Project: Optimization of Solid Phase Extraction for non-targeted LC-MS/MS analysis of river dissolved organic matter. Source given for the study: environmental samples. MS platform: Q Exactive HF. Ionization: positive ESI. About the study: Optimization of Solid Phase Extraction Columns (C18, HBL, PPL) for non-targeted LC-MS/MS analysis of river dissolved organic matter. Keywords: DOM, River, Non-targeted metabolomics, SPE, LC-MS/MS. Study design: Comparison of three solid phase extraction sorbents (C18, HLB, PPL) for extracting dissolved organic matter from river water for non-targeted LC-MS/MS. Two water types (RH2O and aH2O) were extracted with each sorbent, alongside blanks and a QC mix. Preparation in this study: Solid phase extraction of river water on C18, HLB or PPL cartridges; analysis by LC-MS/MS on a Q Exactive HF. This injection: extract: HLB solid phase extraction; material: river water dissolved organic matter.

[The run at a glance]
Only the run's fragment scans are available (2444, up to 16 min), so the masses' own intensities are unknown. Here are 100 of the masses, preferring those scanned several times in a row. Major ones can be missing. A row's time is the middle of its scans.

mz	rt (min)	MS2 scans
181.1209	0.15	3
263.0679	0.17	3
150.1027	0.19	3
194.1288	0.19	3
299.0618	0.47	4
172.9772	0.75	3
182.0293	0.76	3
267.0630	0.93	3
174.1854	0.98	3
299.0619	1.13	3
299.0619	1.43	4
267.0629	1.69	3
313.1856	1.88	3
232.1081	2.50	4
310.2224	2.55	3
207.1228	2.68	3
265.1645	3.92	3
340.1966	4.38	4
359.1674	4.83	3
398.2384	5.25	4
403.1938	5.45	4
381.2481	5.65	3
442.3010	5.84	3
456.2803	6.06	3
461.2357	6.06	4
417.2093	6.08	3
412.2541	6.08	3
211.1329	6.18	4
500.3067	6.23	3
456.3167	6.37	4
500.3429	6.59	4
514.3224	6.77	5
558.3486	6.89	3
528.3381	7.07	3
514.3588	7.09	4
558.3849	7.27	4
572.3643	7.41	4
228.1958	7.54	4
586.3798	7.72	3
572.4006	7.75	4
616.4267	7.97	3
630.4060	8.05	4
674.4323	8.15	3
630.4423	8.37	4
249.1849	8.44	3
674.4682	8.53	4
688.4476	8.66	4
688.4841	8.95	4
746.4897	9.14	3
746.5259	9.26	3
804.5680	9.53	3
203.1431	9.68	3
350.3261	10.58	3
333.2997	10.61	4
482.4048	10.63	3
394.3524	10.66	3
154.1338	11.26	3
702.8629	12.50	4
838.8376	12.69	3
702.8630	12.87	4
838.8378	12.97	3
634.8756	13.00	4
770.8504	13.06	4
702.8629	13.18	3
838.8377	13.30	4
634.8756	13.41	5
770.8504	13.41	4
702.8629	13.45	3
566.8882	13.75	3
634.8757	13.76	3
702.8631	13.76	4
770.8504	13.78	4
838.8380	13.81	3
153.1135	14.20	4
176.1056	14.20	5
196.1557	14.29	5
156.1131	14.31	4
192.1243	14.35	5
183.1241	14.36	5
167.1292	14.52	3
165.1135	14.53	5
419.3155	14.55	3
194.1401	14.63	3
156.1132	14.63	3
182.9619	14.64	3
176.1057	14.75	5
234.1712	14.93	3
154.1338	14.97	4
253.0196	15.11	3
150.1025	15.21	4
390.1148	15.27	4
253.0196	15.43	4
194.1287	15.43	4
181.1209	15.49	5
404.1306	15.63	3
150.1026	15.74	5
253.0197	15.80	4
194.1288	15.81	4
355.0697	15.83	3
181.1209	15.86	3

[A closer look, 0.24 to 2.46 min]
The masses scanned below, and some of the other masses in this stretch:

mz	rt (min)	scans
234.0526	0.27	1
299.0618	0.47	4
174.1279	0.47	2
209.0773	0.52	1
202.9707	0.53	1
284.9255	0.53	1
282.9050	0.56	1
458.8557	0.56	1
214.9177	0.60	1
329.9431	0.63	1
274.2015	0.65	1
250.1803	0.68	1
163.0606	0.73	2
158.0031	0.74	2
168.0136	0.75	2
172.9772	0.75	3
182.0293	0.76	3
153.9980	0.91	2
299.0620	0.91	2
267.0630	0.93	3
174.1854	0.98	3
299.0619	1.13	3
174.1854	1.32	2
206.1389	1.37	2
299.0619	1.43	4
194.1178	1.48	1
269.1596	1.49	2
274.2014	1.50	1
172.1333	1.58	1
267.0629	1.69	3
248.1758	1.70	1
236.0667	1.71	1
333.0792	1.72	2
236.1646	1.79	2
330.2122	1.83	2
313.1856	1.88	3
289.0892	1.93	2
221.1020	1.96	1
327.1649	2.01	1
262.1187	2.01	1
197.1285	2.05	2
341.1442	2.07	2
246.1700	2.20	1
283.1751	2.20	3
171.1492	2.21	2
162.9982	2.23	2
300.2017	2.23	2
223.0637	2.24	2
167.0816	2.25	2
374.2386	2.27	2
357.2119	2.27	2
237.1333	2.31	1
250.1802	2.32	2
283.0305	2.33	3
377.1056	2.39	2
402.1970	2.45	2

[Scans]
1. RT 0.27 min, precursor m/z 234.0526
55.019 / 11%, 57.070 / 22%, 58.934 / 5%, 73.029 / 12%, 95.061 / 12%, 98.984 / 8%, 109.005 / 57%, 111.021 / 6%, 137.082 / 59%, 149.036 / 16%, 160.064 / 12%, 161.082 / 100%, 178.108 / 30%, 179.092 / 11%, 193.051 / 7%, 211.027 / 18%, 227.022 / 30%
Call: Low-mass fragments fit 73.029 C3H5O2+. Formula: undetermined. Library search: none.

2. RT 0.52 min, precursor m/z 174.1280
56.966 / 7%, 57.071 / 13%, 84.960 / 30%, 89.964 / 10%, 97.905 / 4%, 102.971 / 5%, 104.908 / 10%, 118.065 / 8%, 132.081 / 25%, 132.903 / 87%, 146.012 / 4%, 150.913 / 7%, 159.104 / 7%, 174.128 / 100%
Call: Tentative composition C12H16N+.

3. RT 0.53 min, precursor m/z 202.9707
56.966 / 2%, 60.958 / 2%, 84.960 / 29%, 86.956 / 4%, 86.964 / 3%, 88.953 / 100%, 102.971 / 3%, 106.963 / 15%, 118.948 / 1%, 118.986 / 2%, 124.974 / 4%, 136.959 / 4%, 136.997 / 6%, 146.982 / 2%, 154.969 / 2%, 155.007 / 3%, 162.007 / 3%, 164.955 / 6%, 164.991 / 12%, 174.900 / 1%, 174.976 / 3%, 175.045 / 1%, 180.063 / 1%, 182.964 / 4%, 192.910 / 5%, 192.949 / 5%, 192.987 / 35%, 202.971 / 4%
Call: Likely inorganic or metal-containing ion. Confidence 0.65.

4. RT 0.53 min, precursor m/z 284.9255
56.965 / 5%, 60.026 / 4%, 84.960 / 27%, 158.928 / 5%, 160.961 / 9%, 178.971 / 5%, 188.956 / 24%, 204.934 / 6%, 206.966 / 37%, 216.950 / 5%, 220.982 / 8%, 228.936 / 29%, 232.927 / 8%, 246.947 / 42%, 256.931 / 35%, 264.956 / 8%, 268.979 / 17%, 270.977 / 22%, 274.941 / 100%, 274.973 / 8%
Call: Likely inorganic or metal-containing ion. Confidence 0.80.

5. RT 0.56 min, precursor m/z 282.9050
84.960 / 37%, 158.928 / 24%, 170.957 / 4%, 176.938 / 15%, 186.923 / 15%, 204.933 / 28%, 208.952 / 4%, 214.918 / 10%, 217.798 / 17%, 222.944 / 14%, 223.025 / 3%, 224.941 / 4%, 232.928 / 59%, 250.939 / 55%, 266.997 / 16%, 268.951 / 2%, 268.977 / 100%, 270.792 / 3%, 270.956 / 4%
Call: Likely inorganic or metal-containing ion. Confidence 0.80.

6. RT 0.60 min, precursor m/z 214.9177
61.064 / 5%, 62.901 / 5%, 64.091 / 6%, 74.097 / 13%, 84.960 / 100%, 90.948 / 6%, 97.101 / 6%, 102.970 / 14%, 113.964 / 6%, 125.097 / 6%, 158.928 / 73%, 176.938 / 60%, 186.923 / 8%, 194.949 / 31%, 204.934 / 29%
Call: Likely inorganic or metal-containing ion. Confidence 0.80.

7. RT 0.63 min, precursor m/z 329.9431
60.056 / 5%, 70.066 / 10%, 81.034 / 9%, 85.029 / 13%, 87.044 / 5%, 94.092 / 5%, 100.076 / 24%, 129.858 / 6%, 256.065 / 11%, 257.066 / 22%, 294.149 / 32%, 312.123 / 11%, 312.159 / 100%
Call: Low-mass fragments fit 100.076 C5H10NO+, 87.044 C4H7O2+, 85.029 C4H5O2+, 81.034 C5H5O+. Formula: undetermined. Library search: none.

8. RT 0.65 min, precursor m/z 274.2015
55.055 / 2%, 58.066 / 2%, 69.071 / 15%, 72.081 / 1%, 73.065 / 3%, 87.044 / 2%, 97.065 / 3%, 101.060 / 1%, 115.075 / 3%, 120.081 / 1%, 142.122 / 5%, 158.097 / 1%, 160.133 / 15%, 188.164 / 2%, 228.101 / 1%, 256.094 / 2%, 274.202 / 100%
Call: Composition C14H28NO4+; not identified further. Confidence 1.00.
Chance of each structure for C14H28NO4 [M]+: C[N+](C)(CCCCCC(=O)O)CCCCCC(=O)O (in silico) (0.19) | not listed (0.81)
Peaks: 274.202: C14H28NO4+ precursor | 188.164: C10H22NO2+ (loss of C4H6O2) | 160.133: C8H18NO2+ | 158.097: C11H12N+ | 142.122: C8H16NO+ | 120.081: C8H10N+ | 115.075: C6H11O2+ | 101.060: C5H9O2+ | 97.065: C6H9O+ | 87.044: C4H7O2+ | 73.065: C4H9O+ | 72.081: C4H10N+ | 69.071: C5H9+ | 58.066: C3H8N+ | 55.055: C4H7+

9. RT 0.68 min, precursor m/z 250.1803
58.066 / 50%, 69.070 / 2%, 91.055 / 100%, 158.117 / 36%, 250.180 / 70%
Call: C15H24NO2+; most likely C15H24NO2 as [M]+. No structure assigned. Confidence 0.91. Class: Benzene and substituted derivatives.
Chance of each structure for C15H24NO2 [M]+: C[N+](C)(CCCCCC(=O)O)Cc1ccccc1 (in silico) (0.23) | not listed (0.77)
Peaks: 250.180: C15H24NO2+ precursor | 158.117: C8H16NO2+ (loss of C7H8) | 91.055: C7H7+ | 58.066: C3H8N+

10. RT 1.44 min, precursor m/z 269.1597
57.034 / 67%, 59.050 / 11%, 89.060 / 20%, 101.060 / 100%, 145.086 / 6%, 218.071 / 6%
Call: C11H25O7+; most likely C11H24O7 as [M+H]+. No structure assigned. Confidence 1.00.
Chance of each structure for C11H24O7 [M+H]+: 1,3-bis[2-(2-hydroxyethoxy)ethoxy]propan-2-ol, OCCOCCOCC(O)COCCOCCO (0.21) | 2-[2-[2,3-bis(2-hydroxyethoxy)propoxy]ethoxy]ethanol, OCCOCCOCC(COCCO)OCCO (0.09) | 2-[2-[1,3-bis(2-hydroxyethoxy)propan-2-yloxy]ethoxy]ethanol, OCCOCCOC(COCCO)COCCO (0.07) | OCCOCCOCC(CO)OCCOCCO (in silico) (0.03) | not listed (0.60)
Peaks: 145.086: C7H13O3+ | 101.060: C5H9O2+ | 89.060: C4H9O2+ | 59.050: C3H7O+ | 57.034: C3H5O+

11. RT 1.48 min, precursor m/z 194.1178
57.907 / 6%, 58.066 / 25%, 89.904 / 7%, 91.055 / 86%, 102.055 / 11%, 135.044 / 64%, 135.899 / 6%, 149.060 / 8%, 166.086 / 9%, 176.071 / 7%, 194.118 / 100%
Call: Composition C11H16NO2+; not identified further. Confidence 1.00.
Chance of each structure for C11H16NO2 [M]+: benzyl-(carboxymethyl)-dimethylazanium, C[N+](C)(CC(=O)O)Cc1ccccc1 (0.06) | (4-carboxyphenyl)methyl-trimethylazanium, C[N+](C)(C)Cc1ccc(C(=O)O)cc1 (0.04) | not listed (0.90)
Peaks: 194.118: C11H16NO2+ precursor | 166.086: C9H12NO2+ (loss of C2H4) | 149.060: C9H9O2+ (loss of C2H7N) | 135.044: C8H7O2+ (loss of C3H9N) | 102.055: C4H8NO2+ (loss of C7H8) | 91.055: C7H7+ | 58.066: C3H8N+

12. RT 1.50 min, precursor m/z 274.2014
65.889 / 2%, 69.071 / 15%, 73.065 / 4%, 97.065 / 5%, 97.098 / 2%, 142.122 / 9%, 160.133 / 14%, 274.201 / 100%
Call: Composition C14H28NO4+; not identified further. Confidence 1.00.
Chance of each structure for C14H28NO4 [M]+: C[N+](C)(CCCCCC(=O)O)CCCCCC(=O)O (in silico) (0.19) | not listed (0.81)
Peaks: 274.201: C14H28NO4+ precursor | 160.133: C8H18NO2+ | 142.122: C8H16NO+ | 97.065: C6H9O+ | 73.065: C4H9O+ | 69.071: C5H9+

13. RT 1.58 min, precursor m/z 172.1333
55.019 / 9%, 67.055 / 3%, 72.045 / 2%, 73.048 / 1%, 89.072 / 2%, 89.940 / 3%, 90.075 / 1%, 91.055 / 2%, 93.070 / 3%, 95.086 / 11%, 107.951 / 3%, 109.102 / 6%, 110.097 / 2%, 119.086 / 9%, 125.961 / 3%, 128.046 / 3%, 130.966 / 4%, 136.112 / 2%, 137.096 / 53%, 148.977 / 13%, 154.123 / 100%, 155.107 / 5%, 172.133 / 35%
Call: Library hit: gabapentin; C9H17NO2; [M+H]+; NCC1(CC(=O)O)CCCCC1. (Organic acids and derivatives / Carboxylic acids and derivatives).
Peaks: 172.133: C9H18NO2+ precursor | 155.107: C9H15O2+ (loss of NH3) | 154.123: C9H16NO+ (loss of H2O) | 137.096: C9H13O+ (loss of H2O + NH3) | 136.112: C9H14N+ (loss of 2 H2O) | 119.086: C9H11+ (loss of 2 H2O + NH3) | 110.097: C7H12N+ (loss of C2H6O2) | 109.102: C8H13+ (loss of CH5NO2) | 95.086: C7H11+ (loss of C2H7NO2) | 93.070: C7H9+ | 91.055: C7H7+ | 67.055: C5H7+ | 55.019: C3H3O+

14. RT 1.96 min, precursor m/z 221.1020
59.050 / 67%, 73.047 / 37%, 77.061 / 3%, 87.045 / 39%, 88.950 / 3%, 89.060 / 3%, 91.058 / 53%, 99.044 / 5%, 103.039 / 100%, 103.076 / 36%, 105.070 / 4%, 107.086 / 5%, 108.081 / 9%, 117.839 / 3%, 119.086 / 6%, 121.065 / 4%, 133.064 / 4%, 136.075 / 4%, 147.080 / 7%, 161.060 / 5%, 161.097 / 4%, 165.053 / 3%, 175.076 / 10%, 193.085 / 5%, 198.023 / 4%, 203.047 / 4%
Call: C9H17O6+; most likely C9H16O6 as [M+H]+. No structure assigned. Confidence 0.73.
Peaks: 121.065: C8H9O+ | 107.086: C8H11+ | 103.076: C5H11O2+ | 103.039: C4H7O3+ | 99.044: C5H7O2+ | 87.045: C4H7O2+ | 59.050: C3H7O+

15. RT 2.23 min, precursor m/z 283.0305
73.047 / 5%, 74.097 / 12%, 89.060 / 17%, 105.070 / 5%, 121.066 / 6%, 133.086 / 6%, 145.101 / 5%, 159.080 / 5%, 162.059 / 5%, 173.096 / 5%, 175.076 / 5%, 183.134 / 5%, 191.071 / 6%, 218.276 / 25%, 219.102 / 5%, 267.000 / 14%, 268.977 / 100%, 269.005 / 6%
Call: Likely inorganic or metal-containing ion. A better scan would help confirm this. Confidence 0.78.

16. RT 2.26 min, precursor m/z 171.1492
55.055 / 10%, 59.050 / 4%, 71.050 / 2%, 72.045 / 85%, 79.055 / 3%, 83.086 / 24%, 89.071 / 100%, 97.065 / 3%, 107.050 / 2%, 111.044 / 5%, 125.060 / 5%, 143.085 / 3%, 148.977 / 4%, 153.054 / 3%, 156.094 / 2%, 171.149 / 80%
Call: C9H19N2O+; most likely C9H18N2O as [M+H]+. No structure assigned. Confidence 0.89.
Chance of each structure for C9H18N2O [M+H]+: 3-Cyclohexyl-1,1-dimethylurea, CN(C)C(=O)NC1CCCCC1 (0.24) | not listed (0.76)
Peaks: 171.149: C9H19N2O+ precursor | 89.071: C3H9N2O+ (loss of C6H10) | 83.086: C6H11+ (loss of C3H8N2O) | 72.045: C3H6NO+ (loss of C6H13N) | 55.055: C4H7+

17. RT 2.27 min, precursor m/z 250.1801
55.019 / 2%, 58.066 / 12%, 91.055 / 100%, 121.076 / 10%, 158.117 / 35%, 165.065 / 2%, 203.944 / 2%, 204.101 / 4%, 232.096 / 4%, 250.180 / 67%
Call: C15H24NO2+; most likely C15H24NO2 as [M]+. No structure assigned. Confidence 0.89.
Chance of each structure: C[N+](C)(CCCCCC(=O)O)Cc1ccccc1 as [M]+ (in silico) (0.21) | 8-(benzylamino)octanoic acid, O=C(O)CCCCCCCNCc1ccccc1 as [M+H]+ (0.03) | not listed (0.76)
Peaks: 250.180: C15H24NO2+ precursor | 158.117: C8H16NO2+ (loss of C7H8) | 91.055: C7H7+ | 58.066: C3H8N+

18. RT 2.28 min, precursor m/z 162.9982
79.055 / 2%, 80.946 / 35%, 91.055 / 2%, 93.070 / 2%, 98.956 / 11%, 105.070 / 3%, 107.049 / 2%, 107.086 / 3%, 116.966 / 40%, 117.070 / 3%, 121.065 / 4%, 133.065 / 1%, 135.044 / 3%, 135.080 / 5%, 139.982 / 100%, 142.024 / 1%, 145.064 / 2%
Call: Likely inorganic or metal-containing ion. Confidence 0.80.

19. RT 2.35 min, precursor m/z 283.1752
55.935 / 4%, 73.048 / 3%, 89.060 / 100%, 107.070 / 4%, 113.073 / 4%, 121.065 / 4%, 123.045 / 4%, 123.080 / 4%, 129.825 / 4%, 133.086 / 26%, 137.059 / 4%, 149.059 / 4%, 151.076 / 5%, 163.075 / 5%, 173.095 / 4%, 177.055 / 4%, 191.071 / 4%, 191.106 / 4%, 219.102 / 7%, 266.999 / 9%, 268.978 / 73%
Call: [M+H]+ of C12H26O7, probably Hexaethylene glycol, OCCOCCOCCOCCOCCOCCO. Confidence 0.85. Class: Organooxygen compounds.
Chance of each structure for C12H26O7 [M+H]+: Hexaethylene glycol, OCCOCCOCCOCCOCCOCCO (0.85) | not listed (0.15)
Peaks: 151.076: C9H11O2+ | 137.059: C8H9O2+ | 133.086: C6H13O3+ (*CCOCCOCCO) | 121.065: C8H9O+ | 89.060: C4H9O2+ (*CCOCCO)

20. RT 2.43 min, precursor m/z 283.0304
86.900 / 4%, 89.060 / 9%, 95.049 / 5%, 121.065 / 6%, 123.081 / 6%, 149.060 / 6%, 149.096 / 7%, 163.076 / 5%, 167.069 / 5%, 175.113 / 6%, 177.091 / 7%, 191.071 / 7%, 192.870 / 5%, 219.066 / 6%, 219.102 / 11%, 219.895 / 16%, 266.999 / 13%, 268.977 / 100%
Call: Likely inorganic or metal-containing ion. A better scan would help confirm this. Confidence 0.78.

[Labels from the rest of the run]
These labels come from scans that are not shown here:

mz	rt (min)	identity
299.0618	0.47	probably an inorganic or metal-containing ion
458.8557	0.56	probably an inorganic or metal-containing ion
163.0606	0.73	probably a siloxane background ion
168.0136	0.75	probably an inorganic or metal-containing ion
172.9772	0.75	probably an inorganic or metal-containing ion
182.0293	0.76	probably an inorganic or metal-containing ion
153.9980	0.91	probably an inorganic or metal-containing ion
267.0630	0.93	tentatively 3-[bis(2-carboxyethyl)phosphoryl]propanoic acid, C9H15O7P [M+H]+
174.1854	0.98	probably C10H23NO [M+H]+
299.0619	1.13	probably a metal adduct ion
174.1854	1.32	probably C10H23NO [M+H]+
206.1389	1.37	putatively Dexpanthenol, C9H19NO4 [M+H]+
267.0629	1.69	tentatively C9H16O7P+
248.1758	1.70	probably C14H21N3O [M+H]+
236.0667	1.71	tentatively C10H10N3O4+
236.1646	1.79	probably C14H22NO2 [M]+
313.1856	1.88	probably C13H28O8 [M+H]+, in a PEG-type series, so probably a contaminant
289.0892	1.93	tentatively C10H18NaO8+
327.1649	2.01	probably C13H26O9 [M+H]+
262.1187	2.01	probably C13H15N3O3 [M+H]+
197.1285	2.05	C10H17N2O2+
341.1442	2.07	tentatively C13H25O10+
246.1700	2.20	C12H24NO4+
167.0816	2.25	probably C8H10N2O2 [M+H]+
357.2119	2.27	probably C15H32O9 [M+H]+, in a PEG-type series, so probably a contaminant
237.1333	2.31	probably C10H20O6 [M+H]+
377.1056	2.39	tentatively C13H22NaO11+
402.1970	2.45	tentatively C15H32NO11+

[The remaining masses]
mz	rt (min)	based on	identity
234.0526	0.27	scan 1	unassigned
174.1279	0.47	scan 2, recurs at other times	tentatively C12H16N+ (perhaps background, or a peak's tail)
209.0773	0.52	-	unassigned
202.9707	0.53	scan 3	probably an inorganic or metal-containing ion
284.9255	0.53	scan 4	probably an inorganic or metal-containing ion
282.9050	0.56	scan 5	probably an inorganic or metal-containing ion
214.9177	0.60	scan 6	probably an inorganic or metal-containing ion
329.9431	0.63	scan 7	unassigned
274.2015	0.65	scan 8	C14H28NO4+
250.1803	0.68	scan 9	probably C15H24NO2 [M]+
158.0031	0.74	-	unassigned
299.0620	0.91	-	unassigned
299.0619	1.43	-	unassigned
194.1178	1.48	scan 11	C11H16NO2+
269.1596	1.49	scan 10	probably C11H24O7 [M+H]+, in a PEG-type series, so probably a contaminant
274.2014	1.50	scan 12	C14H28NO4+
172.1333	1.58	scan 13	putatively gabapentin, C9H17NO2 [M+H]+
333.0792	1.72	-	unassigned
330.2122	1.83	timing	probably [M+NH4]+ of the molecule that gives 313.1856 (C13H28O8), in a PEG-type series, so probably a contaminant
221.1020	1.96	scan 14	probably C9H16O6 [M+H]+
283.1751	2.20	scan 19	likely Hexaethylene glycol, C12H26O7 [M+H]+, usually a lab contaminant
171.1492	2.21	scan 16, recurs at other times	probably C9H18N2O [M+H]+ (perhaps background, or a peak's tail)
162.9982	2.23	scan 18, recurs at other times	probably an inorganic or metal-containing ion (perhaps background, or a peak's tail)
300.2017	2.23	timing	probably [M+NH4]+ of the molecule that gives 283.1751 (likely Hexaethylene glycol), usually a lab contaminant
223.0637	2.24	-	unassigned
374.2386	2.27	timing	probably [M+NH4]+ of the molecule that gives 357.2119 (C15H32O9), in a PEG-type series, so probably a contaminant
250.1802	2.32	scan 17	probably C15H24NO2 [M]+
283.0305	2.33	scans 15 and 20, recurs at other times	probably an inorganic or metal-containing ion (perhaps background, or a peak's tail)

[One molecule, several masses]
- At 1.88 min, 2 masses probably come from one molecule, C13H28O8, in a PEG-type series, so probably a contaminant: 313.1856 [M+H]+ and 330.2122 [M+NH4]+.
- At 2.20 min, 2 masses probably come from one molecule, likely Hexaethylene glycol (C12H26O7), usually a lab contaminant: 283.1751 [M+H]+ and 300.2017 [M+NH4]+.
- At 2.27 min, 2 masses probably come from one molecule, C15H32O9, in a PEG-type series, so probably a contaminant: 357.2119 [M+H]+ and 374.2386 [M+NH4]+.